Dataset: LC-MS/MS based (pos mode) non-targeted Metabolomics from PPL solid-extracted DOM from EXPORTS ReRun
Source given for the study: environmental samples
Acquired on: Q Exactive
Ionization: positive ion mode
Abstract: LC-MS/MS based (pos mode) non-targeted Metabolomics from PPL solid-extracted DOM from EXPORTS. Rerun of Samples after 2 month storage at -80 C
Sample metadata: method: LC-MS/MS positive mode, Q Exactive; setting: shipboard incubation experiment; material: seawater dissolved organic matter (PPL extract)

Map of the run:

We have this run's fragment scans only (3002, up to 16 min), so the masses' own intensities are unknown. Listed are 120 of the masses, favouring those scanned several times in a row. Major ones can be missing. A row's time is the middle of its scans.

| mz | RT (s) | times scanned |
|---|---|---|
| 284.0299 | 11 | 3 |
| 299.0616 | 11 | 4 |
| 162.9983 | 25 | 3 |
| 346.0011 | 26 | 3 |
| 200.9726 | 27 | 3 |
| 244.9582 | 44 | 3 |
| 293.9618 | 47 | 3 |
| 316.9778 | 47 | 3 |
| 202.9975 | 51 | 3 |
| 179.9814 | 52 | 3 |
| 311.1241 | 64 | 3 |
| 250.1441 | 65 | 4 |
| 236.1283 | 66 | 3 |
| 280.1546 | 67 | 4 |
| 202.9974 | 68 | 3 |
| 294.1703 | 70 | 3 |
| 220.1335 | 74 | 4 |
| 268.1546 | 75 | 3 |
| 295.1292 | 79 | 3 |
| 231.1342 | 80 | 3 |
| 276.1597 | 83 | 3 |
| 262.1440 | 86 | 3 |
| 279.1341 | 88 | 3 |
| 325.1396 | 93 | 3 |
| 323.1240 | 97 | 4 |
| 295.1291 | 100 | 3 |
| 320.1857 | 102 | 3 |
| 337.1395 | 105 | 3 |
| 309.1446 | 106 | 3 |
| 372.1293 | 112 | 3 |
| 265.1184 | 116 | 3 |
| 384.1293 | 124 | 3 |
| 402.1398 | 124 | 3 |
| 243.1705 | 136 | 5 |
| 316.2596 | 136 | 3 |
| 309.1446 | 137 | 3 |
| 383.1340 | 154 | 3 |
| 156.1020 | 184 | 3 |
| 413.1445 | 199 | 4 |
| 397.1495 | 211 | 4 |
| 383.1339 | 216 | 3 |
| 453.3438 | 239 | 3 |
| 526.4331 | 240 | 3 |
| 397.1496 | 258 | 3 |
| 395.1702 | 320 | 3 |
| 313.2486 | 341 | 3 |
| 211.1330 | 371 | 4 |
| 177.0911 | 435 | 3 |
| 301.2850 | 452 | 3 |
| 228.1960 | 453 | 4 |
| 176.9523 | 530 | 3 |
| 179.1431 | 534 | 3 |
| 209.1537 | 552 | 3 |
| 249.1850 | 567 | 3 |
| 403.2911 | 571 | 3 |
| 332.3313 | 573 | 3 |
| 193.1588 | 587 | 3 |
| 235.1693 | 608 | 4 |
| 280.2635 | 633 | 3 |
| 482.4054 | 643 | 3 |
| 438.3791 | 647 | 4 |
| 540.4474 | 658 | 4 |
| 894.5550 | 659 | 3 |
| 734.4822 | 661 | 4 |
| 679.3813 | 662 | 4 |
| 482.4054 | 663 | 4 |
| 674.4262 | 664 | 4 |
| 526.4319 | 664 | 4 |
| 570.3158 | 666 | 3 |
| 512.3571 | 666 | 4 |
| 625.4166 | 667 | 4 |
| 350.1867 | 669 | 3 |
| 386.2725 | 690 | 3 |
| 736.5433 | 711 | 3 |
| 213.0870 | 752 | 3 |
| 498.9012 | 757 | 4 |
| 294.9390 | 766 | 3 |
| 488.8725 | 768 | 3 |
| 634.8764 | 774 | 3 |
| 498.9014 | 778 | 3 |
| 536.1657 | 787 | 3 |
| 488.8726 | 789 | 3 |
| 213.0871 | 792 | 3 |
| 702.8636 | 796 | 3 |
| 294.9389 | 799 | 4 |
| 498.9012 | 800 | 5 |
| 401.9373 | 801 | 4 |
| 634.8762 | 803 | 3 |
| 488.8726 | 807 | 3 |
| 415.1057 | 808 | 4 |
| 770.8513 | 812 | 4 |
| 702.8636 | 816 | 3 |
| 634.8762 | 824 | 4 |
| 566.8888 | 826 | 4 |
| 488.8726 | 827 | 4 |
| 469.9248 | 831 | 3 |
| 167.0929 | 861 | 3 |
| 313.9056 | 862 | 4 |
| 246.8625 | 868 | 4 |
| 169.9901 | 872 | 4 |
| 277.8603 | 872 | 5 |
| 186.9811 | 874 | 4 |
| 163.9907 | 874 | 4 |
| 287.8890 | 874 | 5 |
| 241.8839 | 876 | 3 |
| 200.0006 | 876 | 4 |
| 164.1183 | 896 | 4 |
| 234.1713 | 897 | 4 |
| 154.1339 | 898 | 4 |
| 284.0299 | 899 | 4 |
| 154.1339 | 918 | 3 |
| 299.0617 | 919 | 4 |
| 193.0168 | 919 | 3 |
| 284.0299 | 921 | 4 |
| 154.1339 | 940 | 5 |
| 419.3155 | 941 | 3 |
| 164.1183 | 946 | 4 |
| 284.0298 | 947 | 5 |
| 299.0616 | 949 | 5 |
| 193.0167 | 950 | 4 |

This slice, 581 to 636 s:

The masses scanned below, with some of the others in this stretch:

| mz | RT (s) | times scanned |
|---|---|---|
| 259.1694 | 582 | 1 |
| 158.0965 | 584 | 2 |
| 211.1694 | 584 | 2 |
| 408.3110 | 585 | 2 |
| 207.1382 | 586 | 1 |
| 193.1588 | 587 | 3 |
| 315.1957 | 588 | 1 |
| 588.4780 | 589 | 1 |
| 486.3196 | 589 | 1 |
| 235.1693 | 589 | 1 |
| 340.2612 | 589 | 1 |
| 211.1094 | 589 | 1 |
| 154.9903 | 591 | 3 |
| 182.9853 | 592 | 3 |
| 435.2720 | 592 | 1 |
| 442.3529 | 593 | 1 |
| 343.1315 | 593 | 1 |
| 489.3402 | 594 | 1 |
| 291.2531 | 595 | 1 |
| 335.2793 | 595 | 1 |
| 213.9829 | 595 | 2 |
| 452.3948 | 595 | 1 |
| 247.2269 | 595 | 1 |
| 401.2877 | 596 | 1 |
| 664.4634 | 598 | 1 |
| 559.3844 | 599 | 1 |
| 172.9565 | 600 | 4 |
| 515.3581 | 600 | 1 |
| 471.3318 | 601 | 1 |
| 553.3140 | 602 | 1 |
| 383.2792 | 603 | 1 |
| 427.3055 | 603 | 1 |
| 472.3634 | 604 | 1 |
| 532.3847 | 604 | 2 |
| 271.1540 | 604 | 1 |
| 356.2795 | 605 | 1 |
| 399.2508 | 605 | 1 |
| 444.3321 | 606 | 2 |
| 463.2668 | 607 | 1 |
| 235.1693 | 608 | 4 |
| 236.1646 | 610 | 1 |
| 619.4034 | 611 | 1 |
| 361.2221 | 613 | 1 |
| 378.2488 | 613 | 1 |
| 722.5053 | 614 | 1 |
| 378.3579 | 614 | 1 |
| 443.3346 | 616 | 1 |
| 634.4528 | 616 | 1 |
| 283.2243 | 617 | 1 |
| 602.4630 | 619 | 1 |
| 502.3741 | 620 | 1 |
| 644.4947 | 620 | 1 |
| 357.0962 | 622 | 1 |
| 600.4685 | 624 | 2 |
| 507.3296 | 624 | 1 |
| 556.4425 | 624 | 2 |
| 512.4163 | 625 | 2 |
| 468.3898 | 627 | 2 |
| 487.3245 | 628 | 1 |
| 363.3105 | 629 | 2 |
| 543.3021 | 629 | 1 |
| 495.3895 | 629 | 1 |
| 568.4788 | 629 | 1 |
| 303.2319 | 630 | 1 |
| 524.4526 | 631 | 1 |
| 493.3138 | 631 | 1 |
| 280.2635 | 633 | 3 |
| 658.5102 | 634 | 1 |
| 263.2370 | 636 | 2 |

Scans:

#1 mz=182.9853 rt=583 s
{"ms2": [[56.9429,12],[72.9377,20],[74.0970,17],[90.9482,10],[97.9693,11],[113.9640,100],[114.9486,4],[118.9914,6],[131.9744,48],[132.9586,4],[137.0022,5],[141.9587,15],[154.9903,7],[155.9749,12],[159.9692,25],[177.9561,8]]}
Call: Reads as inorganic or metal-containing ion. Estimated probability 0.80.

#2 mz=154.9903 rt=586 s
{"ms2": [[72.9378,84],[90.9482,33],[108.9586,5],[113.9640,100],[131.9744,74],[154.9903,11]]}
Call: Reads as inorganic or metal-containing ion. Estimated probability 0.80.

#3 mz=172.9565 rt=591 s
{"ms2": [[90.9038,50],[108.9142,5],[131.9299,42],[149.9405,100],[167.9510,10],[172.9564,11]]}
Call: Reads as inorganic or metal-containing ion. Estimated probability 0.80.

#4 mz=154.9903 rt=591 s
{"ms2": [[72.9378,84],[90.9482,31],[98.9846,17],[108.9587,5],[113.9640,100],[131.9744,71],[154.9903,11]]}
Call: Reads as inorganic or metal-containing ion. Estimated probability 0.80.

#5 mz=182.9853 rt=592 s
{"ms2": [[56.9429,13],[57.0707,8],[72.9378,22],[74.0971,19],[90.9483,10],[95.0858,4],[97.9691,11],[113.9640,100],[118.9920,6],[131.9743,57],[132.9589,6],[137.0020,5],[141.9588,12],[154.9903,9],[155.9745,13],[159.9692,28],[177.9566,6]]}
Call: Reads as inorganic or metal-containing ion. Estimated probability 0.80.

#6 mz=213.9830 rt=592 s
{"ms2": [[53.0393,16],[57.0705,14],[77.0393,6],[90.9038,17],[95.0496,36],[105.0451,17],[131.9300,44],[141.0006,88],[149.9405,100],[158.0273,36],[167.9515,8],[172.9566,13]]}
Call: Reads as inorganic or metal-containing ion. This scan alone may not settle the call. Estimated probability 0.78.

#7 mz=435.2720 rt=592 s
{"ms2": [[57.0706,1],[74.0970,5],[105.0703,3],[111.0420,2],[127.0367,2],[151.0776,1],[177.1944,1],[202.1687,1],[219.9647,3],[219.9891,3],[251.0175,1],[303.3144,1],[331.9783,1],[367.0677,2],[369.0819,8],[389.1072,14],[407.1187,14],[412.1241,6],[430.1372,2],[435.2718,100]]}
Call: Fragments with one fitting formula: 105.0703 C8H9+, 74.0970 C4H12N+. No formula scored well. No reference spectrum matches.

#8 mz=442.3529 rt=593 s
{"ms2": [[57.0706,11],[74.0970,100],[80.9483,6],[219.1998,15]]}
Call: Ion formula probably C25H48NO5+. Estimated probability 0.84.
Peak assignments:
- m/z 74.0970 C4H12N+
- m/z 57.0706 C4H9+

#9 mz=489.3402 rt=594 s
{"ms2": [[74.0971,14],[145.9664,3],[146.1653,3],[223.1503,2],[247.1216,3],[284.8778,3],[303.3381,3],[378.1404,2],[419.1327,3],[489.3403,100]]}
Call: Ion formula probably C24H50NaO8+. Another ion of the same compound would help confirm this.

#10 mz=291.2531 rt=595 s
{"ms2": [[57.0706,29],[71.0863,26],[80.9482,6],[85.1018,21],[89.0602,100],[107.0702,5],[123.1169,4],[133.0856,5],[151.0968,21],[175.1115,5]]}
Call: Tentatively 2-[2-(2-decoxyethoxy)ethoxy]ethanol, CCCCCCCCCCOCCOCCOCCO or a related isomer (C16H34O4, [M+H]+). Estimated probability 0.52.
Peak assignments:
- m/z 151.0968 C6H15O4+ (C10H20 lost)
- m/z 123.1169 C9H15+
- m/z 107.0702 C4H11O3+ (C12H24O lost)
- m/z 85.1018 C6H13+
- m/z 71.0863 C5H11+
- m/z 57.0706 C4H9+

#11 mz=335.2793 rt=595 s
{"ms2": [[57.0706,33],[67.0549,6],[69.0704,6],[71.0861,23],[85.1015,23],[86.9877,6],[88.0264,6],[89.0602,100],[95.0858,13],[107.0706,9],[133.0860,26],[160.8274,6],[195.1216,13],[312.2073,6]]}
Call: Tentatively 2-[2-[2-(2-decoxyethoxy)ethoxy]ethoxy]ethanol, CCCCCCCCCCOCCOCCOCCOCCO or a related isomer (C18H38O5, [M+H]+). Estimated probability 0.68. Class: Organooxygen compounds.
Peak assignments:
- m/z 107.0706 C4H11O3+
- m/z 95.0858 C7H11+
- m/z 85.1015 C6H13+
- m/z 71.0861 C5H11+
- m/z 69.0704 C5H9+
- m/z 67.0549 C5H7+
- m/z 57.0706 C4H9+

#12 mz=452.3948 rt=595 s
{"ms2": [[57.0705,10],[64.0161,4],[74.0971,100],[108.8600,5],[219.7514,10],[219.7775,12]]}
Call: Fragments with one fitting formula: 74.0971 C4H12N+, 57.0705 C4H9+. No formula scored well. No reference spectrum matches.

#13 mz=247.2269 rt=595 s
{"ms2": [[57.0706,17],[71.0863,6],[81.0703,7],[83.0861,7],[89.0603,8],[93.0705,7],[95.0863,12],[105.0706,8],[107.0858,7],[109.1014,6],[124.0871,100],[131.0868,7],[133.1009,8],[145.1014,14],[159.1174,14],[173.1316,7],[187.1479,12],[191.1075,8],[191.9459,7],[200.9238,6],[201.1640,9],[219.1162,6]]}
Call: Composition C14H31O3+; not identified further. This scan alone may not settle the call.

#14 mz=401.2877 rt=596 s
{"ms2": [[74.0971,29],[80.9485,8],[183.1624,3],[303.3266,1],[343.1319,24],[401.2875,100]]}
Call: Ion formula probably C20H42NaO6+. Another ion of the same compound would help confirm this.

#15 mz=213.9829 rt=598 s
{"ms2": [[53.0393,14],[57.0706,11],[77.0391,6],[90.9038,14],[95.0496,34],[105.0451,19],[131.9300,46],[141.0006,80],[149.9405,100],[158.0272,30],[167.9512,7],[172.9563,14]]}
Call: Reads as inorganic or metal-containing ion. This scan alone may not settle the call. Estimated probability 0.78.

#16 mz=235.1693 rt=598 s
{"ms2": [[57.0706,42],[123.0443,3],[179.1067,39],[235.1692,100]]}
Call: Likely 3,5-Ditert-butyl-4-hydroxybenzaldehyde, CC(C)(C)c1cc(C=O)cc(C(C)(C)C)c1O (C15H22O2, [M+H]+). Estimated probability 0.88.
Peak assignments:
- m/z 235.1692 C15H23O2+ precursor
- m/z 179.1067 C11H15O2+ from *c1cc(C=O)cc(C(C)(C)C)c1O
- m/z 123.0443 C7H7O2+ (C8H16 lost)
- m/z 57.0706 C4H9+ from *C(C)(C)C
Structure candidates for C15H22O2 [M+H]+, most likely first:
- 3,5-Ditert-butyl-4-hydroxybenzaldehyde, CC(C)(C)c1cc(C=O)cc(C(C)(C)C)c1O, p=0.88
- 3,5-Di-tert-butylsalicylaldehyde, CC(C)(C)c1cc(C=O)c(O)c(C(C)(C)C)c1, p=0.06
- other, p=0.06

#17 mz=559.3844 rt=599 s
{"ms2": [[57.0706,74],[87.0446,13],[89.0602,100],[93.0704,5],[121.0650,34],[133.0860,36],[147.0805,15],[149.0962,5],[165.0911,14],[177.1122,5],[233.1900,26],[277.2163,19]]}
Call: Likely Anapoe-X-114, CC(C)(C)CC(C)(C)c1ccc(OCCOCCOCCOCCOCCOCCOCCOCCO)cc1 (C30H54O9, [M+H]+). Estimated probability 0.70. Class: Benzene and substituted derivatives.
Peak assignments:
- m/z 277.2163 C18H29O2+ from *CCOCCOc1ccc(C(C)(C)CC(C)(C)C)cc1
- m/z 233.1900 C16H25O+ from *CCOc1ccc(C(C)(C)CC(C)(C)C)cc1
- m/z 177.1122 C8H17O4+ from *CCOCCOCCOCCO
- m/z 165.0911 C10H13O2+
- m/z 149.0962 C10H13O+
- m/z 147.0805 C10H11O+
- m/z 133.0860 C6H13O3+ from *CCOCCOCCO
- m/z 121.0650 C8H9O+
- m/z 93.0704 C7H9+
- m/z 89.0602 C4H9O2+ from *CCOCCO
- m/z 87.0446 C4H7O2+
- m/z 57.0706 C4H9+ from *C(C)(C)C
Structure candidates for C30H54O9 [M+H]+, most likely first:
- Anapoe-X-114, CC(C)(C)CC(C)(C)c1ccc(OCCOCCOCCOCCOCCOCCOCCOCCO)cc1, p=0.70
- other, p=0.30

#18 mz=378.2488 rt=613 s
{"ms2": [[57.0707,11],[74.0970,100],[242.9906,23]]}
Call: Ion formula probably C18H36NO7+. Estimated probability 0.76.
Peak assignments:
- m/z 74.0970 C4H12N+
- m/z 57.0707 C4H9+

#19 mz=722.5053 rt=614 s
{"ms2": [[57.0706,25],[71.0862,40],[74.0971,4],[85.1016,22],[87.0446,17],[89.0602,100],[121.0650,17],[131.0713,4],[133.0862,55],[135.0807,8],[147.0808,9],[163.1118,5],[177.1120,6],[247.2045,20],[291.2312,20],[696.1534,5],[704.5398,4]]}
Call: Tentatively CCCCCCCCCc1ccc(OCCOCCOCCOCCOCCOCCOCCOCCOCCOCCOCCO)cc1 or a related isomer (C37H68O12, [M+NH4]+). Estimated probability 0.52.
Peak assignments:
- m/z 177.1120 C8H17O4+
- m/z 163.1118 C11H15O+
- m/z 147.0808 C10H11O+
- m/z 135.0807 C9H11O+
- m/z 133.0862 C6H13O3+
- m/z 131.0713 C6H11O3+
- m/z 121.0650 C8H9O+
- m/z 89.0602 C4H9O2+
- m/z 87.0446 C4H7O2+
- m/z 85.1016 C6H13+
- m/z 71.0862 C5H11+
- m/z 57.0706 C4H9+
Structure candidates for C37H68O12 [M+NH4]+, most likely first:
- CCCCCCCCCc1ccc(OCCOCCOCCOCCOCCOCCOCCOCCOCCOCCOCCO)cc1, p=0.37
- CCCCCCC(C)(C)c1ccc(OCCOCCOCCOCCOCCOCCOCCOCCOCCOCCOCCO)cc1, p=0.11
- CCC(C)CCC(CC)c1ccc(OCCOCCOCCOCCOCCOCCOCCOCCOCCOCCOCCO)cc1, p=0.06
- other, p=0.46

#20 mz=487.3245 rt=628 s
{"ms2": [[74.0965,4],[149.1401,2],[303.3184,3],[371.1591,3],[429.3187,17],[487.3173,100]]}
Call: Fragments with one fitting formula: 149.1401 C5H17N4O+, 74.0965 C4H12N+. No formula scored well. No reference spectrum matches.

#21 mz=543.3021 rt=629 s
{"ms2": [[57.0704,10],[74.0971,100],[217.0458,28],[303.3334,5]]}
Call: Fragments with one fitting formula: 74.0971 C4H12N+, 57.0704 C4H9+. No formula scored well. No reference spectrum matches.

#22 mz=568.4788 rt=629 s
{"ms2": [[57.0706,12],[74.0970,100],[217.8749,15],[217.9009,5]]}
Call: Composition C30H66NO8+; not identified further. This scan alone may not settle the call. Estimated probability 0.94.
Peak assignments:
- m/z 57.0706 C4H9+

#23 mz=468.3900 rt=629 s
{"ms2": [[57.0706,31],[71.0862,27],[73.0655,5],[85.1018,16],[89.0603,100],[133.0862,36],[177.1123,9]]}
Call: Tentatively Hexaethylene glycol monododecyl ether, CCCCCCCCCCCCOCCOCCOCCOCCOCCOCCO or a related isomer (C24H50O7, [M+NH4]+). Estimated probability 0.57. Class: Organooxygen compounds.
Peak assignments:
- m/z 85.1018 C6H13+
- m/z 73.0655 C4H9O+
- m/z 71.0862 C5H11+
- m/z 57.0706 C4H9+

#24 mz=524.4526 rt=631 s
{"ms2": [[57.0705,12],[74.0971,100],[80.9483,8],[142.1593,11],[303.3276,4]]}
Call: Fragments with one fitting formula: 142.1593 C9H20N+, 74.0971 C4H12N+, 57.0705 C4H9+. No formula scored well. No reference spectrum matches.

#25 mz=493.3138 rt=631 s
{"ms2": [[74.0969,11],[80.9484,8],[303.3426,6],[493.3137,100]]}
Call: Ion formula probably C26H46NaO7+. Another ion of the same compound would help confirm this.

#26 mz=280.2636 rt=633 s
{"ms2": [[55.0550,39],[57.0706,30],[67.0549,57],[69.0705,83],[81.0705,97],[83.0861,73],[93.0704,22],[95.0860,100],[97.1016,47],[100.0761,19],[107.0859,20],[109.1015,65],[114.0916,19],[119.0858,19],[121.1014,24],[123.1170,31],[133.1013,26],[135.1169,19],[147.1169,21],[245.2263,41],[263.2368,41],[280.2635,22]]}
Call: Tentatively the lipid FA 18:2 amide (C18H33NO, [M+H]+). Estimated probability 0.66.
Peak assignments:
- m/z 280.2635 C18H34NO+ precursor
- m/z 263.2368 C18H31O+ (NH3 lost)
- m/z 245.2263 C18H29+ (H2O + NH3 lost)
- m/z 147.1169 C11H15+
- m/z 135.1169 C10H15+ (C8H19NO lost)
- m/z 133.1013 C10H13+
- m/z 123.1170 C9H15+ (C9H19NO lost)
- m/z 121.1014 C9H13+ (C9H21NO lost)
- m/z 119.0858 C9H11+
- m/z 114.0916 C6H12NO+ (C12H22 lost)
- m/z 109.1015 C8H13+ (C10H21NO lost)
- m/z 107.0859 C8H11+ (C10H23NO lost)
- m/z 100.0761 C5H10NO+ (C13H24 lost)
- m/z 97.1016 C7H13+ (C11H21NO lost)
- m/z 95.0860 C7H11+ (C11H23NO lost)
- m/z 93.0704 C7H9+ (C11H25NO lost)
- m/z 83.0861 C6H11+ (C12H23NO lost)
- m/z 81.0705 C6H9+ (C12H25NO lost)
- m/z 69.0705 C5H9+
- m/z 67.0549 C5H7+
- m/z 57.0706 C4H9+
- m/z 55.0550 C4H7+

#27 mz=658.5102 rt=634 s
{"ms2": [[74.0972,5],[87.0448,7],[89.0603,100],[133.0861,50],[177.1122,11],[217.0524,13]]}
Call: C33H72NO11+; most likely C33H68O11 as [M+NH4]+. No structure assigned. Estimated probability 0.77. Class: Organooxygen compounds.
Peak assignments:
- m/z 177.1122 C8H17O4+
- m/z 133.0861 C6H13O3+
- m/z 89.0603 C4H9O2+
- m/z 87.0448 C4H7O2+
Structure candidates for C33H68O11 [M+NH4]+, most likely first:
- C13-Alcohol-10-ethoxylate, CCCCCCCCCCCCCOCCOCCOCCOCCOCCOCCOCCOCCOCCOCCO, p=0.23
- CCCCCCCCCCCC(C)OCCOCCOCCOCCOCCOCCOCCOCCOCCOCCO, p=0.20
- CC(C)CCCCCCCCCCOCCOCCOCCOCCOCCOCCOCCOCCOCCOCCO, p=0.05
- other, p=0.52

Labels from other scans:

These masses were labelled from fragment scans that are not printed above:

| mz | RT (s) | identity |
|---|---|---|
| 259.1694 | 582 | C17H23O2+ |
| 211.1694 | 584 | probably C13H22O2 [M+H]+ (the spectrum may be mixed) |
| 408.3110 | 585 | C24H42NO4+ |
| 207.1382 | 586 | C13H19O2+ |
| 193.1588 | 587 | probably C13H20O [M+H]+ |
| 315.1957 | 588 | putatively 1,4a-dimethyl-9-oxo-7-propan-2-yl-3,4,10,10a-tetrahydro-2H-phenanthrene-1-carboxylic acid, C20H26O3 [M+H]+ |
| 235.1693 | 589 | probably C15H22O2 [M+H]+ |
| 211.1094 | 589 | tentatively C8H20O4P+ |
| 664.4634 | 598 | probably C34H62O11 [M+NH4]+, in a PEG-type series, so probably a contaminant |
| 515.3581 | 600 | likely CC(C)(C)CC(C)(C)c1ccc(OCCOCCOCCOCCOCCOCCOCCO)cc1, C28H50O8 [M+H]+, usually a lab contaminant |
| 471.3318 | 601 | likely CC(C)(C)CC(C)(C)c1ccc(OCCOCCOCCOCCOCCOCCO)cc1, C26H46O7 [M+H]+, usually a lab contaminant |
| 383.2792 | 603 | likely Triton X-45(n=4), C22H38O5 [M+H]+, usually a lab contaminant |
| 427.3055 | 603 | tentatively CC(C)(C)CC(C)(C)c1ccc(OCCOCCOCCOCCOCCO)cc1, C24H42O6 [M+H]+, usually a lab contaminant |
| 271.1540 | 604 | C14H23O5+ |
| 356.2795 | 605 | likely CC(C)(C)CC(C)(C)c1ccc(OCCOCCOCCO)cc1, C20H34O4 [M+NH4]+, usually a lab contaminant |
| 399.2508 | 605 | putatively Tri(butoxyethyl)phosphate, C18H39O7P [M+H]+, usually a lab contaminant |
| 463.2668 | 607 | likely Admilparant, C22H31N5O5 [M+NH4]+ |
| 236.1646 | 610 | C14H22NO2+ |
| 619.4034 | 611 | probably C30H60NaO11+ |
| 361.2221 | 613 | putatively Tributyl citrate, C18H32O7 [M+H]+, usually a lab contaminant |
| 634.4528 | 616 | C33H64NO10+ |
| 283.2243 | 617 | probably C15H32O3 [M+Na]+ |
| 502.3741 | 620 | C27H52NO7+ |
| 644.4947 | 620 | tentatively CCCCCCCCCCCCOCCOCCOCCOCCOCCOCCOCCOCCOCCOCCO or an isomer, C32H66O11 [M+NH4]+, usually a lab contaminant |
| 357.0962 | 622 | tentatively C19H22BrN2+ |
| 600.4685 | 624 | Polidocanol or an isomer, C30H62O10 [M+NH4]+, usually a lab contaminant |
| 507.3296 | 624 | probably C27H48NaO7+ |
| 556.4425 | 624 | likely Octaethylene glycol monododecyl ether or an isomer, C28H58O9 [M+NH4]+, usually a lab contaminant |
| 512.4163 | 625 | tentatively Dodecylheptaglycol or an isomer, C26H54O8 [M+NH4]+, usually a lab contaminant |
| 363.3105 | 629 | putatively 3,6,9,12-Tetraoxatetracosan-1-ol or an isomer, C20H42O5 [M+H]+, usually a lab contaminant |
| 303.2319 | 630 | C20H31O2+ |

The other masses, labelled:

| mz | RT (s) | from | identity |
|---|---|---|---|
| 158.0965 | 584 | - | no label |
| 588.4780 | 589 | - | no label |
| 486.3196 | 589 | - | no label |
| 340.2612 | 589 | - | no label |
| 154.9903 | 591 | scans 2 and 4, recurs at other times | probably an inorganic or metal-containing ion (perhaps background, or a peak's tail) |
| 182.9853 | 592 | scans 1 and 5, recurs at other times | probably an inorganic or metal-containing ion (perhaps background, or a peak's tail) |
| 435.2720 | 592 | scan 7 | no label |
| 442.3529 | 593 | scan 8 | tentatively C25H48NO5+ |
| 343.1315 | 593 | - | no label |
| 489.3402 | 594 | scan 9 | tentatively C24H50NaO8+ |
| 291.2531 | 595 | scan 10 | tentatively 2-[2-(2-decoxyethoxy)ethoxy]ethanol or an isomer, C16H34O4 [M+H]+, usually a lab contaminant |
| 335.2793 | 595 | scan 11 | tentatively 2-[2-[2-(2-decoxyethoxy)ethoxy]ethoxy]ethanol or an isomer, C18H38O5 [M+H]+, usually a lab contaminant |
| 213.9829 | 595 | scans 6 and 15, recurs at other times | probably an inorganic or metal-containing ion (perhaps background, or a peak's tail) |
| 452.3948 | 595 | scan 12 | no label |
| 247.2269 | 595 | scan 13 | probably C14H31O3+ |
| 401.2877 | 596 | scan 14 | tentatively C20H42NaO6+ |
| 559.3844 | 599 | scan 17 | likely Anapoe-X-114, C30H54O9 [M+H]+, usually a lab contaminant |
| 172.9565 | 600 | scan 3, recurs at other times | probably an inorganic or metal-containing ion (perhaps background, or a peak's tail) |
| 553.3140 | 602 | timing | probably [M+K]+ of the molecule that gives 515.3581 (C28H50O8), usually a lab contaminant |
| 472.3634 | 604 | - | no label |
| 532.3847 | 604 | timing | probably [M+NH4]+ of the molecule that gives 515.3581 (C28H50O8), usually a lab contaminant |
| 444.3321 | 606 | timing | probably [M+NH4]+ of the molecule that gives 427.3055 (tentatively CC(C)(C)CC(C)(C)c1ccc(OCCOCCOCCOCCOCCO)cc1), usually a lab contaminant |
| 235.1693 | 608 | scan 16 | likely 3,5-Ditert-butyl-4-hydroxybenzaldehyde, C15H22O2 [M+H]+, usually a lab contaminant |
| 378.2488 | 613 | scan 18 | tentatively C18H36NO7+ |
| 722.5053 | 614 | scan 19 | tentatively CCCCCCCCCc1ccc(OCCOCCOCCOCCOCCOCCOCCOCCOCCOCCOCCO)cc1 or an isomer, C37H68O12 [M+NH4]+, usually a lab contaminant |
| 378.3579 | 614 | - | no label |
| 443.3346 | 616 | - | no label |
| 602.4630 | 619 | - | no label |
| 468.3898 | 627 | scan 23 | tentatively Hexaethylene glycol monododecyl ether or an isomer, C24H50O7 [M+NH4]+, usually a lab contaminant |
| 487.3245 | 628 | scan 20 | no label |
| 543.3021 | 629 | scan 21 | no label |
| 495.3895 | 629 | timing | probably [M+H]+ of the molecule that gives 512.4163 (tentatively Dodecylheptaglycol or an isomer), usually a lab contaminant |
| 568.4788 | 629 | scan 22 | probably C30H66NO8+ |
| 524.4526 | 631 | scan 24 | no label |
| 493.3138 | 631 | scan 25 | tentatively C26H46NaO7+ |
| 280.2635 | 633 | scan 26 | tentatively FA 18:2 amide, C18H33NO [M+H]+ |
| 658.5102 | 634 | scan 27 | probably C33H68O11 [M+NH4]+ |
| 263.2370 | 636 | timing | probably [M+H-NH3]+ of the molecule that gives 280.2635 (tentatively FA 18:2 amide) |

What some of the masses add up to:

- At 600 s, 3 masses probably come from one molecule, likely CC(C)(C)CC(C)(C)c1ccc(OCCOCCOCCOCCOCCOCCOCCO)cc1 (C28H50O8), usually a lab contaminant: 515.3581 [M+H]+, 532.3847 [M+NH4]+ and 553.3140 [M+K]+.
- At 603 s, 2 masses probably come from one molecule, tentatively CC(C)(C)CC(C)(C)c1ccc(OCCOCCOCCOCCOCCO)cc1 (C24H42O6), usually a lab contaminant: 427.3055 [M+H]+ and 444.3321 [M+NH4]+.
- At 625 s, 2 masses probably come from one molecule, tentatively Dodecylheptaglycol or an isomer (C26H54O8), usually a lab contaminant: 512.4163 [M+NH4]+ and 495.3895 [M+H]+.
- At 633 s, 2 masses probably come from one molecule, tentatively FA 18:2 amide (C18H33NO): 280.2635 [M+H]+ and 263.2370 [M+H-NH3]+.